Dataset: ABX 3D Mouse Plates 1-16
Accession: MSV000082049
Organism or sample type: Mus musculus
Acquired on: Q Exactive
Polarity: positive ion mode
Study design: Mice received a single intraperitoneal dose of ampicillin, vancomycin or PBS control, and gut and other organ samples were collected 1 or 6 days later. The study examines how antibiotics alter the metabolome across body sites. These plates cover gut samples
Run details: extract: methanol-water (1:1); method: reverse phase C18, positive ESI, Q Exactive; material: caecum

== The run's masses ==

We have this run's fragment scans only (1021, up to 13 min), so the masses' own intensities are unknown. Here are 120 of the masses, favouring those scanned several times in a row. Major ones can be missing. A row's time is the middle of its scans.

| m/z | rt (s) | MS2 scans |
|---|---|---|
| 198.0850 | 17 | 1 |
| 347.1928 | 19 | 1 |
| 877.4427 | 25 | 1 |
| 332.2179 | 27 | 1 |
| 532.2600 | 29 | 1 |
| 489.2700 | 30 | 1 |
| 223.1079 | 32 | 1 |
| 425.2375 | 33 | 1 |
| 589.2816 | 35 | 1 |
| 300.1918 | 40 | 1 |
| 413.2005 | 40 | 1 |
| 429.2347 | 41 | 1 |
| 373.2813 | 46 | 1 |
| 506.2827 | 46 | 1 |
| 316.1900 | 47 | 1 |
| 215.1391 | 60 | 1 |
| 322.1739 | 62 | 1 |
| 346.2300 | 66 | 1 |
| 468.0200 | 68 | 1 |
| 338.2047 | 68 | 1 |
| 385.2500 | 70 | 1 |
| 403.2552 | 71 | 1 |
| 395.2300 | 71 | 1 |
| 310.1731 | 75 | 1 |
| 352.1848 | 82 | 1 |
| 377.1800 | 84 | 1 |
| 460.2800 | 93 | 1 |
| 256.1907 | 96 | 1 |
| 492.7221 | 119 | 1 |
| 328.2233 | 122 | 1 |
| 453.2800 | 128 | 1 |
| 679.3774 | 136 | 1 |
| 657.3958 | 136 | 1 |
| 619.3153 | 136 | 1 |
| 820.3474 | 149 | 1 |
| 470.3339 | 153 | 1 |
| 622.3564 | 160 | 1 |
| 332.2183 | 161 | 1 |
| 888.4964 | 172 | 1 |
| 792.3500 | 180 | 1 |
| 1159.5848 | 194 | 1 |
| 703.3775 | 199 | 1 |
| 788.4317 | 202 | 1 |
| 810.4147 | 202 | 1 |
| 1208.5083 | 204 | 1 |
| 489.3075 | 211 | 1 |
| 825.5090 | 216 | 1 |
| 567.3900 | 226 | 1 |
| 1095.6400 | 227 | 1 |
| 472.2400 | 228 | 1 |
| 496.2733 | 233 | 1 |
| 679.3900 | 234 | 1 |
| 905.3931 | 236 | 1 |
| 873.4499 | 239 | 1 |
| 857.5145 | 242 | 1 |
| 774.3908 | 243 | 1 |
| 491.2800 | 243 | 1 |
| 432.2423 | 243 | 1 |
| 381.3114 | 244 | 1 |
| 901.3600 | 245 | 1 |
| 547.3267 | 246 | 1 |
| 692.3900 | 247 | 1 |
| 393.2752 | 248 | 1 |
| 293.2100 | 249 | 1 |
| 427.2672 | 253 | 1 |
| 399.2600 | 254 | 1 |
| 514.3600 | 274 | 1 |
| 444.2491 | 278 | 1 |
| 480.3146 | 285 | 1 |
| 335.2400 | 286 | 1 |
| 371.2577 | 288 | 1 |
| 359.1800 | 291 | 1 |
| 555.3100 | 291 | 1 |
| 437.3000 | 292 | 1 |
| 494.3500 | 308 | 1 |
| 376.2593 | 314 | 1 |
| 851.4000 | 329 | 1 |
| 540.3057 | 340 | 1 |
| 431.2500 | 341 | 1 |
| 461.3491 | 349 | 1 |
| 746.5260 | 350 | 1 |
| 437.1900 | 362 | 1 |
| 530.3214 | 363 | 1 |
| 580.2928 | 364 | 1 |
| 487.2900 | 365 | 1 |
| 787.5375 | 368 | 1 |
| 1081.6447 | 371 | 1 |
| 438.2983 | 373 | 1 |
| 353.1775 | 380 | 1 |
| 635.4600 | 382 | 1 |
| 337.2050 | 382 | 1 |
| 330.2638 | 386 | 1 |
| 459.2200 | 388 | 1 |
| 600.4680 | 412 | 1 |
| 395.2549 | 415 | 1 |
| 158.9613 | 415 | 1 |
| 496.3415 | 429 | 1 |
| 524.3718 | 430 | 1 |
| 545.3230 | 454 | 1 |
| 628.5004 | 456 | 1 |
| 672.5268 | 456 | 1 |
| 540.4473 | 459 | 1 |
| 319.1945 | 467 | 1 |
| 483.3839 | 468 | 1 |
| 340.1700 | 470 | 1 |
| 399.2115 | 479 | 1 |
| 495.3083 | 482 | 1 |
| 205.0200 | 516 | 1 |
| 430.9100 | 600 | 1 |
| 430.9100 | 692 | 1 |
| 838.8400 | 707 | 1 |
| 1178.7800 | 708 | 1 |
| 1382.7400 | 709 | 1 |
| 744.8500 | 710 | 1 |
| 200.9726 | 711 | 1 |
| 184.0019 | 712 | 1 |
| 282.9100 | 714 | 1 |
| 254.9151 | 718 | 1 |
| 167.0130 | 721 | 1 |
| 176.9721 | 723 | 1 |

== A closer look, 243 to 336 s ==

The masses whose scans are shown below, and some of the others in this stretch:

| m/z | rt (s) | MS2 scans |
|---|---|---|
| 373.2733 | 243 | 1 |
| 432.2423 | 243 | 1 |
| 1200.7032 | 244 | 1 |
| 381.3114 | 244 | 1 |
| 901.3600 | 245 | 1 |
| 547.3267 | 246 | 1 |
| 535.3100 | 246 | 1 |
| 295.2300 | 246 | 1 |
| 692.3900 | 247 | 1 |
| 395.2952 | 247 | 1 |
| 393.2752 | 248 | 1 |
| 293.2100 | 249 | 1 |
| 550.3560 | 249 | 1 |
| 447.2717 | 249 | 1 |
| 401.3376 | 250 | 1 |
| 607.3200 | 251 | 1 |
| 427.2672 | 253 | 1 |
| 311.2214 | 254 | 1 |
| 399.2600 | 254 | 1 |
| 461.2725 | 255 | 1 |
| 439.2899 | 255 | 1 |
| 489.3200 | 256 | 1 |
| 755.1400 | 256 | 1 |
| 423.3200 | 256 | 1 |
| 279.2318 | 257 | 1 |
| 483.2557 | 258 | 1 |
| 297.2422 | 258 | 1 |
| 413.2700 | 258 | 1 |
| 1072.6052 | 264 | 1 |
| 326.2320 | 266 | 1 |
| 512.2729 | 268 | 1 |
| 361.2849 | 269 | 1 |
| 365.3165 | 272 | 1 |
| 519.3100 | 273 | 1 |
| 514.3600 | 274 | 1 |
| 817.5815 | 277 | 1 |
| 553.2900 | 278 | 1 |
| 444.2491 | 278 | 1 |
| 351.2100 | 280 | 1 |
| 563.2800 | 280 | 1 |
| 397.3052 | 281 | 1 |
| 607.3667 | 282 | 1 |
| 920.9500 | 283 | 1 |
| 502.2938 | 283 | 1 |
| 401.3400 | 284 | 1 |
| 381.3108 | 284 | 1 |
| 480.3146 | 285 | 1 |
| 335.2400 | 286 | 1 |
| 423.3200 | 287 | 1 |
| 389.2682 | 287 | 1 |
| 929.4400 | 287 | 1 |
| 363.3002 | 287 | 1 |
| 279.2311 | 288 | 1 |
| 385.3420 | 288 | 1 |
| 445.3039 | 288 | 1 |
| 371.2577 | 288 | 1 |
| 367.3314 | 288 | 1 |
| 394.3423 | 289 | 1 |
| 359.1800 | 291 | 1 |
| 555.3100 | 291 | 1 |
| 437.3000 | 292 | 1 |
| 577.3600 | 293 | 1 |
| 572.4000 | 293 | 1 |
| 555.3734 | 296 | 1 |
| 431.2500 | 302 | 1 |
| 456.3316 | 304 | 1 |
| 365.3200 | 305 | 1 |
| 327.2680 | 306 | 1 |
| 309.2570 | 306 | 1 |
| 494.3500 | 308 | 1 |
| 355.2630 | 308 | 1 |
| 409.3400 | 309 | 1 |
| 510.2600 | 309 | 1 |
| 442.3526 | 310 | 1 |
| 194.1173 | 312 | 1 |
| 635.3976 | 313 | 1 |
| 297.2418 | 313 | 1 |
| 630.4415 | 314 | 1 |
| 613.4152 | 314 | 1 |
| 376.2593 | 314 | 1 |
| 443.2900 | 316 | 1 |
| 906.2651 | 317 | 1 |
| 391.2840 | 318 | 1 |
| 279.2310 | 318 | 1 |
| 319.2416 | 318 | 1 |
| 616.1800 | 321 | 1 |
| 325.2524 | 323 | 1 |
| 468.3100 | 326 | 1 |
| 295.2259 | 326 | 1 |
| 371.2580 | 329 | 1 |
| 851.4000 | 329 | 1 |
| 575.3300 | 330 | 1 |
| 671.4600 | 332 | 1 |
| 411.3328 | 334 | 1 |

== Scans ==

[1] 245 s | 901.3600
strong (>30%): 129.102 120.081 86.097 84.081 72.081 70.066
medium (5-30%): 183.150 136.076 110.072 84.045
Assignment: Small ions: 136.076 C8H10NO+, 129.102 C6H13N2O+, 120.081 C8H10N+, 110.072 C5H8N3+, 86.097 C5H12N+, 84.081 C5H10N+, 84.045 C4H6NO+, 72.081 C4H10N+, 70.066 C4H8N+.

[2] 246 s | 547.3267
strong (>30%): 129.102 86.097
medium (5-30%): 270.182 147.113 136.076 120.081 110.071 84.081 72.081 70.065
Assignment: Small ions: 147.113 C6H15N2O2+, 136.076 C8H10NO+, 129.102 C6H13N2O+, 120.081 C8H10N+, 110.071 C5H8N3+, 86.097 C5H12N+, 84.081 C5H10N+, 72.081 C4H10N+, 70.065 C4H8N+.

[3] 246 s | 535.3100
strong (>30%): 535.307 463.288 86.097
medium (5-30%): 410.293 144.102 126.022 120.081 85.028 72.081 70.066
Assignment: Small ions: 144.102 C7H14NO2+, 120.081 C8H10N+, 86.097 C5H12N+, 85.028 C4H5O2+, 72.081 C4H10N+, 70.066 C4H8N+.

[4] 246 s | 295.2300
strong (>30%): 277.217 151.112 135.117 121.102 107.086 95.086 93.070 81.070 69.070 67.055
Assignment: Small ions: 95.086 C7H11+, 93.070 C7H9+, 81.070 C6H9+, 69.070 C5H9+, 67.055 C5H7+.

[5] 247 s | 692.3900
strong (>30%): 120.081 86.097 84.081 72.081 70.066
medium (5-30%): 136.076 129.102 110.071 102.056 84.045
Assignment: Small ions: 136.076 C8H10NO+, 129.102 C6H13N2O+, 120.081 C8H10N+, 110.071 C5H8N3+, 102.056 C4H8NO2+, 86.097 C5H12N+, 84.081 C5H10N+, 84.045 C4H6NO+, 72.081 C4H10N+, 70.066 C4H8N+.

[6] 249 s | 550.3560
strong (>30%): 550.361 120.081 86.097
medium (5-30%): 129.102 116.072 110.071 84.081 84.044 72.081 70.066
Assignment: Small ions: 129.102 C6H13N2O+, 120.081 C8H10N+, 116.072 C5H10NO2+, 110.071 C5H8N3+, 86.097 C5H12N+, 84.081 C5H10N+, 84.044 C4H6NO+, 72.081 C4H10N+, 70.066 C4H8N+. Tentative formulas, best first: C23H48N7O8+, score 0.10.

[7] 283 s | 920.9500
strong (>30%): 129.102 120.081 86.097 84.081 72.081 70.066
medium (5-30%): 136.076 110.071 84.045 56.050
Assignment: Small ions: 136.076 C8H10NO+, 129.102 C6H13N2O+, 120.081 C8H10N+, 110.071 C5H8N3+, 86.097 C5H12N+, 84.081 C5H10N+, 84.045 C4H6NO+, 72.081 C4H10N+, 70.066 C4H8N+, 56.050 C3H6N+.

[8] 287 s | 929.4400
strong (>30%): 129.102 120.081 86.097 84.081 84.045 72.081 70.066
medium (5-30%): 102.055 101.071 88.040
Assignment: Small ions: 120.081 C8H10N+, 102.055 C4H8NO2+, 101.071 C4H9N2O+, 88.040 C3H6NO2+, 86.097 C5H12N+, 84.081 C5H10N+, 84.045 C4H6NO+, 72.081 C4H10N+, 70.066 C4H8N+.

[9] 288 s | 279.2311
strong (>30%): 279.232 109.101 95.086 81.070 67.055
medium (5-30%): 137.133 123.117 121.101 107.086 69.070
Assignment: The ion is C18H31O2+.
Peaks:
m/z 67.055 C5H7+
m/z 69.070 C5H9+
m/z 81.070 C6H9+
m/z 95.086 C7H11+
m/z 107.086 C8H11+
m/z 109.101 C8H13+
m/z 121.101 C9H13+
m/z 123.117 C9H15+
m/z 137.133 C10H17+
m/z 279.232 C18H31O2+ precursor

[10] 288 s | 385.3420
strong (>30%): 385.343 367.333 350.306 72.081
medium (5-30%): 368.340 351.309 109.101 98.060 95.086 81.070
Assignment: Ion C22H45N2O3+, likely [M+H]+ of C22H44N2O3; structure open.
Peaks:
m/z 72.081 C4H10N+
m/z 81.070 C6H9+
m/z 95.086 C7H11+
m/z 98.060 C5H8NO+
m/z 109.101 C8H13+
m/z 350.306 C22H40NO2+ loss of H2O + NH3
m/z 367.333 C22H43N2O2+ loss of H2O
m/z 385.343 C22H45N2O3+ precursor

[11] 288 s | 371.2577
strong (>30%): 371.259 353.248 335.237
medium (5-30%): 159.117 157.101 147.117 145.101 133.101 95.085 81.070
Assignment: The ion is C24H35O3+.
Peaks:
m/z 81.070 C6H9+
m/z 95.085 C7H11+
m/z 133.101 C10H13+
m/z 145.101 C11H13+
m/z 147.117 C11H15+
m/z 157.101 C12H13+
m/z 159.117 C12H15+
m/z 335.237 C24H31O+ loss of 2 H2O
m/z 353.248 C24H33O2+ loss of H2O
m/z 371.259 C24H35O3+ precursor

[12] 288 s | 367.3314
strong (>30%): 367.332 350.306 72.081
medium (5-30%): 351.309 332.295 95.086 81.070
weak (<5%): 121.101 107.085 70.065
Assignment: Appears at about the same time as scan 10, and the two masses fit one molecule, C22H44N2O3, as [M+H]+ there and [M+H-H2O]+ here. That would make the ion C22H43N2O2+.
Peaks:
m/z 70.065 C4H8N+
m/z 72.081 C4H10N+
m/z 81.070 C6H9+
m/z 95.086 C7H11+
m/z 107.085 C8H11+
m/z 121.101 C9H13+
m/z 332.295 C22H38NO+ loss of H2O + NH3
m/z 350.306 C22H40NO2+ loss of NH3
m/z 367.332 C22H43N2O2+ precursor

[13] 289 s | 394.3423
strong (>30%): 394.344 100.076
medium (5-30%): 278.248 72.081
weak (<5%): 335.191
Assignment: Ion C23H44N3O2+, likely [M+H]+ of C23H43N3O2; structure open.
Peaks:
m/z 72.081 C4H10N+
m/z 100.076 C5H10NO+
m/z 278.248 C18H32NO+
m/z 394.344 C23H44N3O2+ precursor
Ranked candidates for C23H43N3O2 [M+H]+:
CCCCCC=CCC=CCCCC(=O)NCCCCNCCCNC(C)=O (in silico) (0.15)
none of these (0.85)

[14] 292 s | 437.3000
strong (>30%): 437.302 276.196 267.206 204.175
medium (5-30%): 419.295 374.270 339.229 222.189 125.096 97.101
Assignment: The ion is C24H41N2O5+.
Peaks:
m/z 97.101 C7H13+
m/z 125.096 C8H13O+
m/z 204.175 C14H22N+
m/z 267.206 C15H27N2O2+
m/z 276.196 C17H26NO2+
m/z 339.229 C18H31N2O4+ loss of C6H10O
m/z 374.270 C23H36NO3+ loss of CH5NO2
m/z 437.302 C24H41N2O5+ precursor

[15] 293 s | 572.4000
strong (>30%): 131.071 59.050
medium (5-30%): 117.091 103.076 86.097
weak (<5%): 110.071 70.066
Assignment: The ion is C27H58NO11+.
Peaks:
m/z 59.050 C3H7O+
m/z 103.076 C5H11O2+
m/z 117.091 C6H13O2+
m/z 131.071 C6H11O3+

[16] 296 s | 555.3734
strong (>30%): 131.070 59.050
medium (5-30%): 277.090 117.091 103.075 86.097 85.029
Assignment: The ion is C27H55O11+.
Peaks:
m/z 59.050 C3H7O+
m/z 85.029 C4H5O2+
m/z 103.075 C5H11O2+
m/z 117.091 C6H13O2+
m/z 131.070 C6H11O3+

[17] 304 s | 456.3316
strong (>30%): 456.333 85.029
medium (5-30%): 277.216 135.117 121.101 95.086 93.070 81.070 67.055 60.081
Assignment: Fragments are those of a acylcarnitine. Mass fits CAR 18:2;O2, C25H45NO6, as [M+H]+.
Peaks:
m/z 60.081 C3H10N+
m/z 67.055 C5H7+
m/z 81.070 C6H9+
m/z 85.029 C4H5O2+
m/z 93.070 C7H9+
m/z 95.086 C7H11+
m/z 121.101 C9H13+
m/z 135.117 C10H15+
m/z 277.216 C18H29O2+
m/z 456.333 C25H46NO6+ precursor

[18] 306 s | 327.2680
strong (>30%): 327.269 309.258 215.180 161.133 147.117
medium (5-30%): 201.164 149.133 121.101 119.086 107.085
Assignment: The ion is C23H35O+. Class: Steroids and steroid derivatives.
Peaks:
m/z 107.085 C8H11+
m/z 119.086 C9H11+
m/z 121.101 C9H13+
m/z 147.117 C11H15+
m/z 149.133 C11H17+
m/z 161.133 C12H17+
m/z 201.164 C15H21+
m/z 215.180 C16H23+
m/z 309.258 C23H33+ loss of H2O
m/z 327.269 C23H35O+ precursor
Ranked candidates for C23H34O [M+H]+:
C=C1C=CCC23CCC4C(CCC5CC(O)CCC54C)C2CCC13 (0.07)
C#CC(C)C1CCC2C3CC=C4CC(O)CCC4(C)C3CCC12C (0.06)
CC1CC(O)CC2CCC3=C4CCC5CCCCC5C4=CCC3C12 (0.03)
none of these (0.84)

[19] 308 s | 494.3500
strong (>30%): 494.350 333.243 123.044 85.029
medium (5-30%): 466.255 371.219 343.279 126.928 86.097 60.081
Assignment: Level 3: CAR 21:4;O2 | C28H47NO6 | [M+H]+.
Peaks:
m/z 60.081 C3H10N+
m/z 85.029 C4H5O2+
m/z 86.097 C5H12N+
m/z 123.044 C7H7O2+
m/z 333.243 C21H33O3+
m/z 494.350 C28H48NO6+ precursor

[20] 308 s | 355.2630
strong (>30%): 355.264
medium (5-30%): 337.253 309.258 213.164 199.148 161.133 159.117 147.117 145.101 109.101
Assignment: Neutral formula C24H38O4 ([M+H-2H2O]+); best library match 12-Ketolithocholic acid, SMILES C(=O)(O)CCC(C)C1CCC2C3CCC4CC(O)CCC4(C)C3CC(=O)C12C. Could also be CC(C=CC(=O)O)C1CCC2C3CCC4CC(O)CCC4(C)C3CC(O)C12C.
Peaks:
m/z 109.101 C8H13+
m/z 145.101 C11H13+
m/z 147.117 C11H15+
m/z 159.117 C12H15+
m/z 161.133 C12H17+
m/z 199.148 C15H19+
m/z 213.164 C16H21+
m/z 309.258 C23H33+ loss of CH2O2
m/z 337.253 C24H33O+ loss of H2O
m/z 355.264 C24H35O2+ precursor

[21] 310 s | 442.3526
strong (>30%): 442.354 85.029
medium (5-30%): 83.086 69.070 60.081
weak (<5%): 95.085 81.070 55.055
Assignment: CAR 18:1;O, C25H47NO5, [M+H]+; acylcarnitine by its class-specific fragments. The places of the oxygens and of any double bond are not determined.
Peaks:
m/z 55.055 C4H7+
m/z 60.081 C3H10N+
m/z 69.070 C5H9+
m/z 81.070 C6H9+
m/z 83.086 C6H11+
m/z 85.029 C4H5O2+
m/z 95.085 C7H11+
m/z 442.354 C25H48NO5+ precursor

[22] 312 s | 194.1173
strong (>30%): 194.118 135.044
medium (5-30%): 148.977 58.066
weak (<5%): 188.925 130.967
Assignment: Tentatively (4-carboxyphenyl)methyl-trimethylazanium, C[N+](C)(C)Cc1ccc(C(=O)O)cc1 (C11H16NO2, [M]+).
Peaks:
m/z 58.066 C3H8N+
m/z 135.044 C8H7O2+ loss of C3H9N
m/z 194.118 C11H16NO2+ precursor
Ranked candidates for C11H16NO2 [M]+:
(4-carboxyphenyl)methyl-trimethylazanium, C[N+](C)(C)Cc1ccc(C(=O)O)cc1 (0.57)
(3-carboxyphenyl)methyl-trimethylazanium, C[N+](C)(C)Cc1cccc(C(=O)O)c1 (0.06)
none of these (0.37)

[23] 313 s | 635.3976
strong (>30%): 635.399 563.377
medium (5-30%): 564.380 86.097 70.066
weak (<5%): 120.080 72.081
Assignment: Small ions: 120.080 C8H10N+, 86.097 C5H12N+, 70.066 C4H8N+.

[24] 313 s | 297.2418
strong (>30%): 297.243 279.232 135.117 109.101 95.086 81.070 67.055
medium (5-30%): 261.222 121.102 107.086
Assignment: The ion is C18H33O3+.
Peaks:
m/z 67.055 C5H7+
m/z 81.070 C6H9+
m/z 95.086 C7H11+
m/z 107.086 C8H11+
m/z 109.101 C8H13+
m/z 121.102 C9H13+
m/z 135.117 C10H15+
m/z 261.222 C18H29O+ loss of 2 H2O
m/z 279.232 C18H31O2+ loss of H2O
m/z 297.243 C18H33O3+ precursor

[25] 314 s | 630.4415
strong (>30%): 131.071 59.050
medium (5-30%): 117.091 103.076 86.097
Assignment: Ion C30H64NO12+, likely [M+NH4]+ of C30H60O12; structure open.
Peaks:
m/z 59.050 C3H7O+
m/z 103.076 C5H11O2+
m/z 117.091 C6H13O2+
m/z 131.071 C6H11O3+
Ranked candidates for C30H60O12 [M+NH4]+:
CC(O)COC(C)COC(C)COC(C)COC(C)COC(C)COC(C)COC(C)COC(C)COC(C)C(=O)O (in silico) (0.11)
CC(O)COC(C)COC(C)COC(C)COC(C)COC(C)COC(C)COC(C)COC(C)COCCC(=O)O (0.04)
none of these (0.85)

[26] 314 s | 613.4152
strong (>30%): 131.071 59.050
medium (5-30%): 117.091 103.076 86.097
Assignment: Appears at about the same time as scan 25, and together they fit one molecule, C30H60O12, as [M+NH4]+ there and [M+H]+ here. Going by this scan only: Small ions: 131.071 C6H11O3+, 103.076 C5H11O2+, 86.097 C5H12N+, 59.050 C3H7O+.

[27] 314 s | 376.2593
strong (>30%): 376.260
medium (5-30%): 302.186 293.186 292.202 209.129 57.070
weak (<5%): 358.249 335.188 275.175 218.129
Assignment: [M+H]+ of C21H33N3O3, probably CC(C)(C)C(=O)Nc1cc(NC(=O)C(C)(C)C)cc(NC(=O)C(C)(C)C)c1.
Peaks:
m/z 57.070 C4H9+
m/z 209.129 C11H17N2O2+
m/z 218.129 C12H16N3O+
m/z 275.175 C16H23N2O2+
m/z 292.202 C16H26N3O2+ loss of C5H8O
m/z 293.186 C16H25N2O3+ loss of C5H9N
m/z 302.186 C17H24N3O2+ loss of C4H10O
m/z 358.249 C21H32N3O2+ loss of H2O
m/z 376.260 C21H34N3O3+ precursor
Ranked candidates for C21H33N3O3 [M+H]+:
CC(C)(C)C(=O)Nc1cc(NC(=O)C(C)(C)C)cc(NC(=O)C(C)(C)C)c1 (0.76)
none of these (0.24)

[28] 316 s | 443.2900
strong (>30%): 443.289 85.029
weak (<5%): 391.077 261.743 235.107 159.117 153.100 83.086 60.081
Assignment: The ion is C26H39N2O4+. This scan alone may not settle the call.
Peaks:
m/z 60.081 C3H10N+
m/z 83.086 C6H11+
m/z 85.029 C4H5O2+
m/z 159.117 C12H15+
m/z 235.107 C12H15N2O3+
m/z 443.289 C26H39N2O4+ precursor

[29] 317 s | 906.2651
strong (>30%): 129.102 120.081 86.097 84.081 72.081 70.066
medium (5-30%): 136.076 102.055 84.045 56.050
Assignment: Small ions: 136.076 C8H10NO+, 120.081 C8H10N+, 102.055 C4H8NO2+, 86.097 C5H12N+, 84.081 C5H10N+, 84.045 C4H6NO+, 72.081 C4H10N+, 70.066 C4H8N+, 56.050 C3H6N+.

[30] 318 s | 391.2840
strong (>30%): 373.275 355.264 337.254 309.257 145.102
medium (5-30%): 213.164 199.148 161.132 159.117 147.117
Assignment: Putatively 12-Ketolithocholic acid (C24H38O4, [M+H]+): CC(CCC(=O)O)C1CCC2C3CCC4CC(O)CCC4(C)C3CC(=O)C12C.
Peaks:
m/z 145.102 C11H13+
m/z 147.117 C11H15+
m/z 159.117 C12H15+
m/z 161.132 C12H17+
m/z 199.148 C15H19+
m/z 213.164 C16H21+
m/z 309.257 C23H33+
m/z 337.254 C24H33O+ loss of 3 H2O
m/z 355.264 C24H35O2+ loss of 2 H2O
m/z 373.275 C24H37O3+ loss of H2O

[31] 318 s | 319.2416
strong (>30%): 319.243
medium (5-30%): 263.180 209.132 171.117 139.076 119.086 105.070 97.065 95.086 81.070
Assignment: Ion formula probably C24H31+. This scan alone may not settle the call.
Peaks:
m/z 81.070 C6H9+
m/z 95.086 C7H11+
m/z 105.070 C8H9+
m/z 119.086 C9H11+
m/z 171.117 C13H15+
m/z 209.132 C16H17+
m/z 263.180 C20H23+ loss of C4H8
m/z 319.243 C24H31+ precursor

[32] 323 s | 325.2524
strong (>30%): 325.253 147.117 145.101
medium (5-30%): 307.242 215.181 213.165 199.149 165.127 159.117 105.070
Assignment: The ion is C23H33O+.
Peaks:
m/z 105.070 C8H9+
m/z 145.101 C11H13+
m/z 147.117 C11H15+
m/z 159.117 C12H15+
m/z 165.127 C11H17O+
m/z 199.149 C15H19+
m/z 213.165 C16H21+
m/z 307.242 C23H31+ loss of H2O
m/z 325.253 C23H33O+ precursor

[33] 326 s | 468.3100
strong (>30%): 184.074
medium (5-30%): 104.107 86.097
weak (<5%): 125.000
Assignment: [M+H]+ of LPC 14:0, C22H46NO7P (rule-based lipid annotation).
Peaks:
m/z 86.097 C5H12N+
m/z 104.107 C5H14NO+
m/z 125.000 C2H6O4P+
m/z 184.074 C5H15NO4P+

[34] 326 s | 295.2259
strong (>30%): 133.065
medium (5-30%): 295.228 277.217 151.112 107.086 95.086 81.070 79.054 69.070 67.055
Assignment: The ion is C18H31O3+.
Peaks:
m/z 67.055 C5H7+
m/z 69.070 C5H9+
m/z 79.054 C6H7+
m/z 81.070 C6H9+
m/z 95.086 C7H11+
m/z 107.086 C8H11+
m/z 133.065 C9H9O+
m/z 151.112 C10H15O+
m/z 277.217 C18H29O2+ loss of H2O
m/z 295.228 C18H31O3+ precursor

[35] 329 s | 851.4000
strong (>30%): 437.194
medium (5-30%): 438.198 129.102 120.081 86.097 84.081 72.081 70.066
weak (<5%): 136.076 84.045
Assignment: Small ions: 129.102 C6H13N2O+, 120.081 C8H10N+, 86.097 C5H12N+, 84.081 C5H10N+, 72.081 C4H10N+, 70.066 C4H8N+.

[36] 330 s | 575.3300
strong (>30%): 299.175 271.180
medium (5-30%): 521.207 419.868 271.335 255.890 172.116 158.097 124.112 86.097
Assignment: Small ions: 158.097 C11H12N+, 124.112 C8H14N+, 86.097 C5H12N+. Tentative formulas, best first: C29H48N2NaO8+, score 0.30.

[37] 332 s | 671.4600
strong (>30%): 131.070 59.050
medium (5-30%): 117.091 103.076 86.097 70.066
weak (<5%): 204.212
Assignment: Small ions: 131.070 C6H11O3+, 103.076 C5H11O2+, 86.097 C5H12N+, 70.066 C4H8N+, 59.050 C3H7O+.

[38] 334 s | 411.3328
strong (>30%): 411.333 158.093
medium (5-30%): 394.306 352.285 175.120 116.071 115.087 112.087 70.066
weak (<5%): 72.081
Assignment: Tentatively the lipid FA 16:1 amide of arginine (C22H42N4O3, [M+H]+).
Peaks:
m/z 70.066 C4H8N+
m/z 72.081 C4H10N+
m/z 112.087 C5H10N3+
m/z 115.087 C5H11N2O+
m/z 116.071 C5H10NO2+
m/z 158.093 C6H12N3O2+
m/z 175.120 C6H15N4O2+
m/z 352.285 C21H38NO3+ loss of CH5N3
m/z 394.306 C22H40N3O3+ loss of NH3
m/z 411.333 C22H43N4O3+ precursor

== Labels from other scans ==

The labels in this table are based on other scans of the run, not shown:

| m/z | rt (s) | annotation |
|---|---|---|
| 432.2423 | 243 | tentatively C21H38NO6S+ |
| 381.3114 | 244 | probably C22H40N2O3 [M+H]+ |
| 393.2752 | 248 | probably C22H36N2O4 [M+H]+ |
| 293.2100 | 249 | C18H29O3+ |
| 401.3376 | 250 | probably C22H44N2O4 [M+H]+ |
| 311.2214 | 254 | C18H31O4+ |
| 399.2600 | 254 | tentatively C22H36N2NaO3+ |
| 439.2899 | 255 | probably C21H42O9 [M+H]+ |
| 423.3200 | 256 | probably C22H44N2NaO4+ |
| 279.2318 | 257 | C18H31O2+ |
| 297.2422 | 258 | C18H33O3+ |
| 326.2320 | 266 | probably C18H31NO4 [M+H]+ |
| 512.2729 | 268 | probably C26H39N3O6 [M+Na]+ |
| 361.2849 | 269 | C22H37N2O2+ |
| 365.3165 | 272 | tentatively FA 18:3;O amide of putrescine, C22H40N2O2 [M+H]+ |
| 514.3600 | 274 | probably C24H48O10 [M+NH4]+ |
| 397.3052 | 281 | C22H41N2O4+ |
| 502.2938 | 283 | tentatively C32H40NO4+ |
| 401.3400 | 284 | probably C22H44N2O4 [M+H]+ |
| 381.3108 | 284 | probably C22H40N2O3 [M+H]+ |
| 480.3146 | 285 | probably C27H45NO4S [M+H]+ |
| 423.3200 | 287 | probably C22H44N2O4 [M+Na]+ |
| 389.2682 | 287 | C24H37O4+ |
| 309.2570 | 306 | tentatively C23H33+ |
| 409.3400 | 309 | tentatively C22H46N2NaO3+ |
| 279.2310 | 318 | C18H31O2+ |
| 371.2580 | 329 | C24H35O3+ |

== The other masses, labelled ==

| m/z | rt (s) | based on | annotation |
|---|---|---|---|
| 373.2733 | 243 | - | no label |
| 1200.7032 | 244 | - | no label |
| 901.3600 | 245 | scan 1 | no label |
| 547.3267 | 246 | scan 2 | no label |
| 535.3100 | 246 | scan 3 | no label |
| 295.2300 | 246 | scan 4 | no label |
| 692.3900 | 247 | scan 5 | no label |
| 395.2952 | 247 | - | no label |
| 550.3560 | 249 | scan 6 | no label |
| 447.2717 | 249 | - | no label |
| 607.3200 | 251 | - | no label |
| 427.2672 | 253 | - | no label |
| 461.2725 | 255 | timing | probably [M+Na]+ of the molecule that gives 439.2899 (C21H42O9) |
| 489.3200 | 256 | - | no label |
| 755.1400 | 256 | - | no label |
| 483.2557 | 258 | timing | probably [M+2Na-H]+ of the molecule that gives 439.2899 (C21H42O9) |
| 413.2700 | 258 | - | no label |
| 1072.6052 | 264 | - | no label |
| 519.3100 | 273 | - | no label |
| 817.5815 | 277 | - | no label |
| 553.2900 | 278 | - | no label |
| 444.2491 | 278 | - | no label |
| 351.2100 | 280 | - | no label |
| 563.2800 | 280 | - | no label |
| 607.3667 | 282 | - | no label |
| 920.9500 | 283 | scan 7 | no label |
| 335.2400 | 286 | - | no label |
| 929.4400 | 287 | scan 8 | no label |
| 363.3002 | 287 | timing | probably [M+H-H2O]+ of the molecule that gives 381.3108 (C22H40N2O3) |
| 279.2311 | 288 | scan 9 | C18H31O2+ |
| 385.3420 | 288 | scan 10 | probably C22H44N2O3 [M+H]+ |
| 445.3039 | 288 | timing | probably [M+2Na-H]+ of the molecule that gives 401.3400 (C22H44N2O4) |
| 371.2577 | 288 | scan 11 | C24H35O3+ |
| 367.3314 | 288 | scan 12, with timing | probably [M+H-H2O]+ of the molecule that gives 385.3420 (C22H44N2O3) |
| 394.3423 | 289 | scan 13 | probably C23H43N3O2 [M+H]+ |
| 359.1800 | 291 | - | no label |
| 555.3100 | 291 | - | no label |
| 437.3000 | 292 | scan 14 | C24H41N2O5+ |
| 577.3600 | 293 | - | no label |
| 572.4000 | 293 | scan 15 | C27H58NO11+ |
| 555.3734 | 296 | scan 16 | C27H55O11+ |
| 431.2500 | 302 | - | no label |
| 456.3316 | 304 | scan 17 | CAR 18:2;O2, C25H45NO6 [M+H]+ |
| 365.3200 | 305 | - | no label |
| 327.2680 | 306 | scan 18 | C23H35O+ |
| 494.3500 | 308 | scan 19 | CAR 21:4;O2, C28H47NO6 [M+H]+ |
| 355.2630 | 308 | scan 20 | putatively 12-Ketolithocholic acid or an isomer, C24H38O4 [M+H-2H2O]+ |
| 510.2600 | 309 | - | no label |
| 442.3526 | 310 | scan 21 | CAR 18:1;O, C25H47NO5 [M+H]+ |
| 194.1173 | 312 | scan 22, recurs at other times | tentatively (4-carboxyphenyl)methyl-trimethylazanium, C11H16NO2 [M]+, usually a lab contaminant (perhaps background, or a peak's tail) |
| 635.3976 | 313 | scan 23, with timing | probably [M+Na]+ of the molecule that gives 630.4415 (C30H60O12) |
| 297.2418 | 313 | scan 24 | C18H33O3+ |
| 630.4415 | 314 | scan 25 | probably C30H60O12 [M+NH4]+ |
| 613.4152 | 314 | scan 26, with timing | probably [M+H]+ of the molecule that gives 630.4415 (C30H60O12) |
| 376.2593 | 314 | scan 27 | likely CC(C)(C)C(=O)Nc1cc(NC(=O)C(C)(C)C)cc(NC(=O)C(C)(C)C)c1, C21H33N3O3 [M+H]+, usually a lab contaminant |
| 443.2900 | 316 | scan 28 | probably C26H39N2O4+ |
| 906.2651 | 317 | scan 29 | no label |
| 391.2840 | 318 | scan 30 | putatively 12-Ketolithocholic acid, C24H38O4 [M+H]+ |
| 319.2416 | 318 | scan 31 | tentatively C24H31+ |
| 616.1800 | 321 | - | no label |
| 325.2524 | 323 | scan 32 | C23H33O+ |
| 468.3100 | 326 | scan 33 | LPC 14:0, C22H46NO7P [M+H]+ |
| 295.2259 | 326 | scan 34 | C18H31O3+ |
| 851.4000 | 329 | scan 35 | no label |
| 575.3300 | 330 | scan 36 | no label |
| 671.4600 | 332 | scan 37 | no label |
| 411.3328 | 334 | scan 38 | tentatively FA 16:1 amide of arginine, C22H42N4O3 [M+H]+ |

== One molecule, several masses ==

- At 255 s, 3 masses probably come from one molecule, C21H42O9: 439.2899 [M+H]+, 461.2725 [M+Na]+ and 483.2557 [M+2Na-H]+.
- At 284 s, 2 masses probably come from one molecule, C22H44N2O4: 401.3400 [M+H]+ and 445.3039 [M+2Na-H]+.
- At 284 s, 2 masses probably come from one molecule, C22H40N2O3: 381.3108 [M+H]+ and 363.3002 [M+H-H2O]+.
- At 288 s, 2 masses probably come from one molecule, C22H44N2O3: 385.3420 [M+H]+ and 367.3314 [M+H-H2O]+.
- At 314 s, 3 masses probably come from one molecule, C30H60O12: 630.4415 [M+NH4]+, 613.4152 [M+H]+ and 635.3976 [M+Na]+.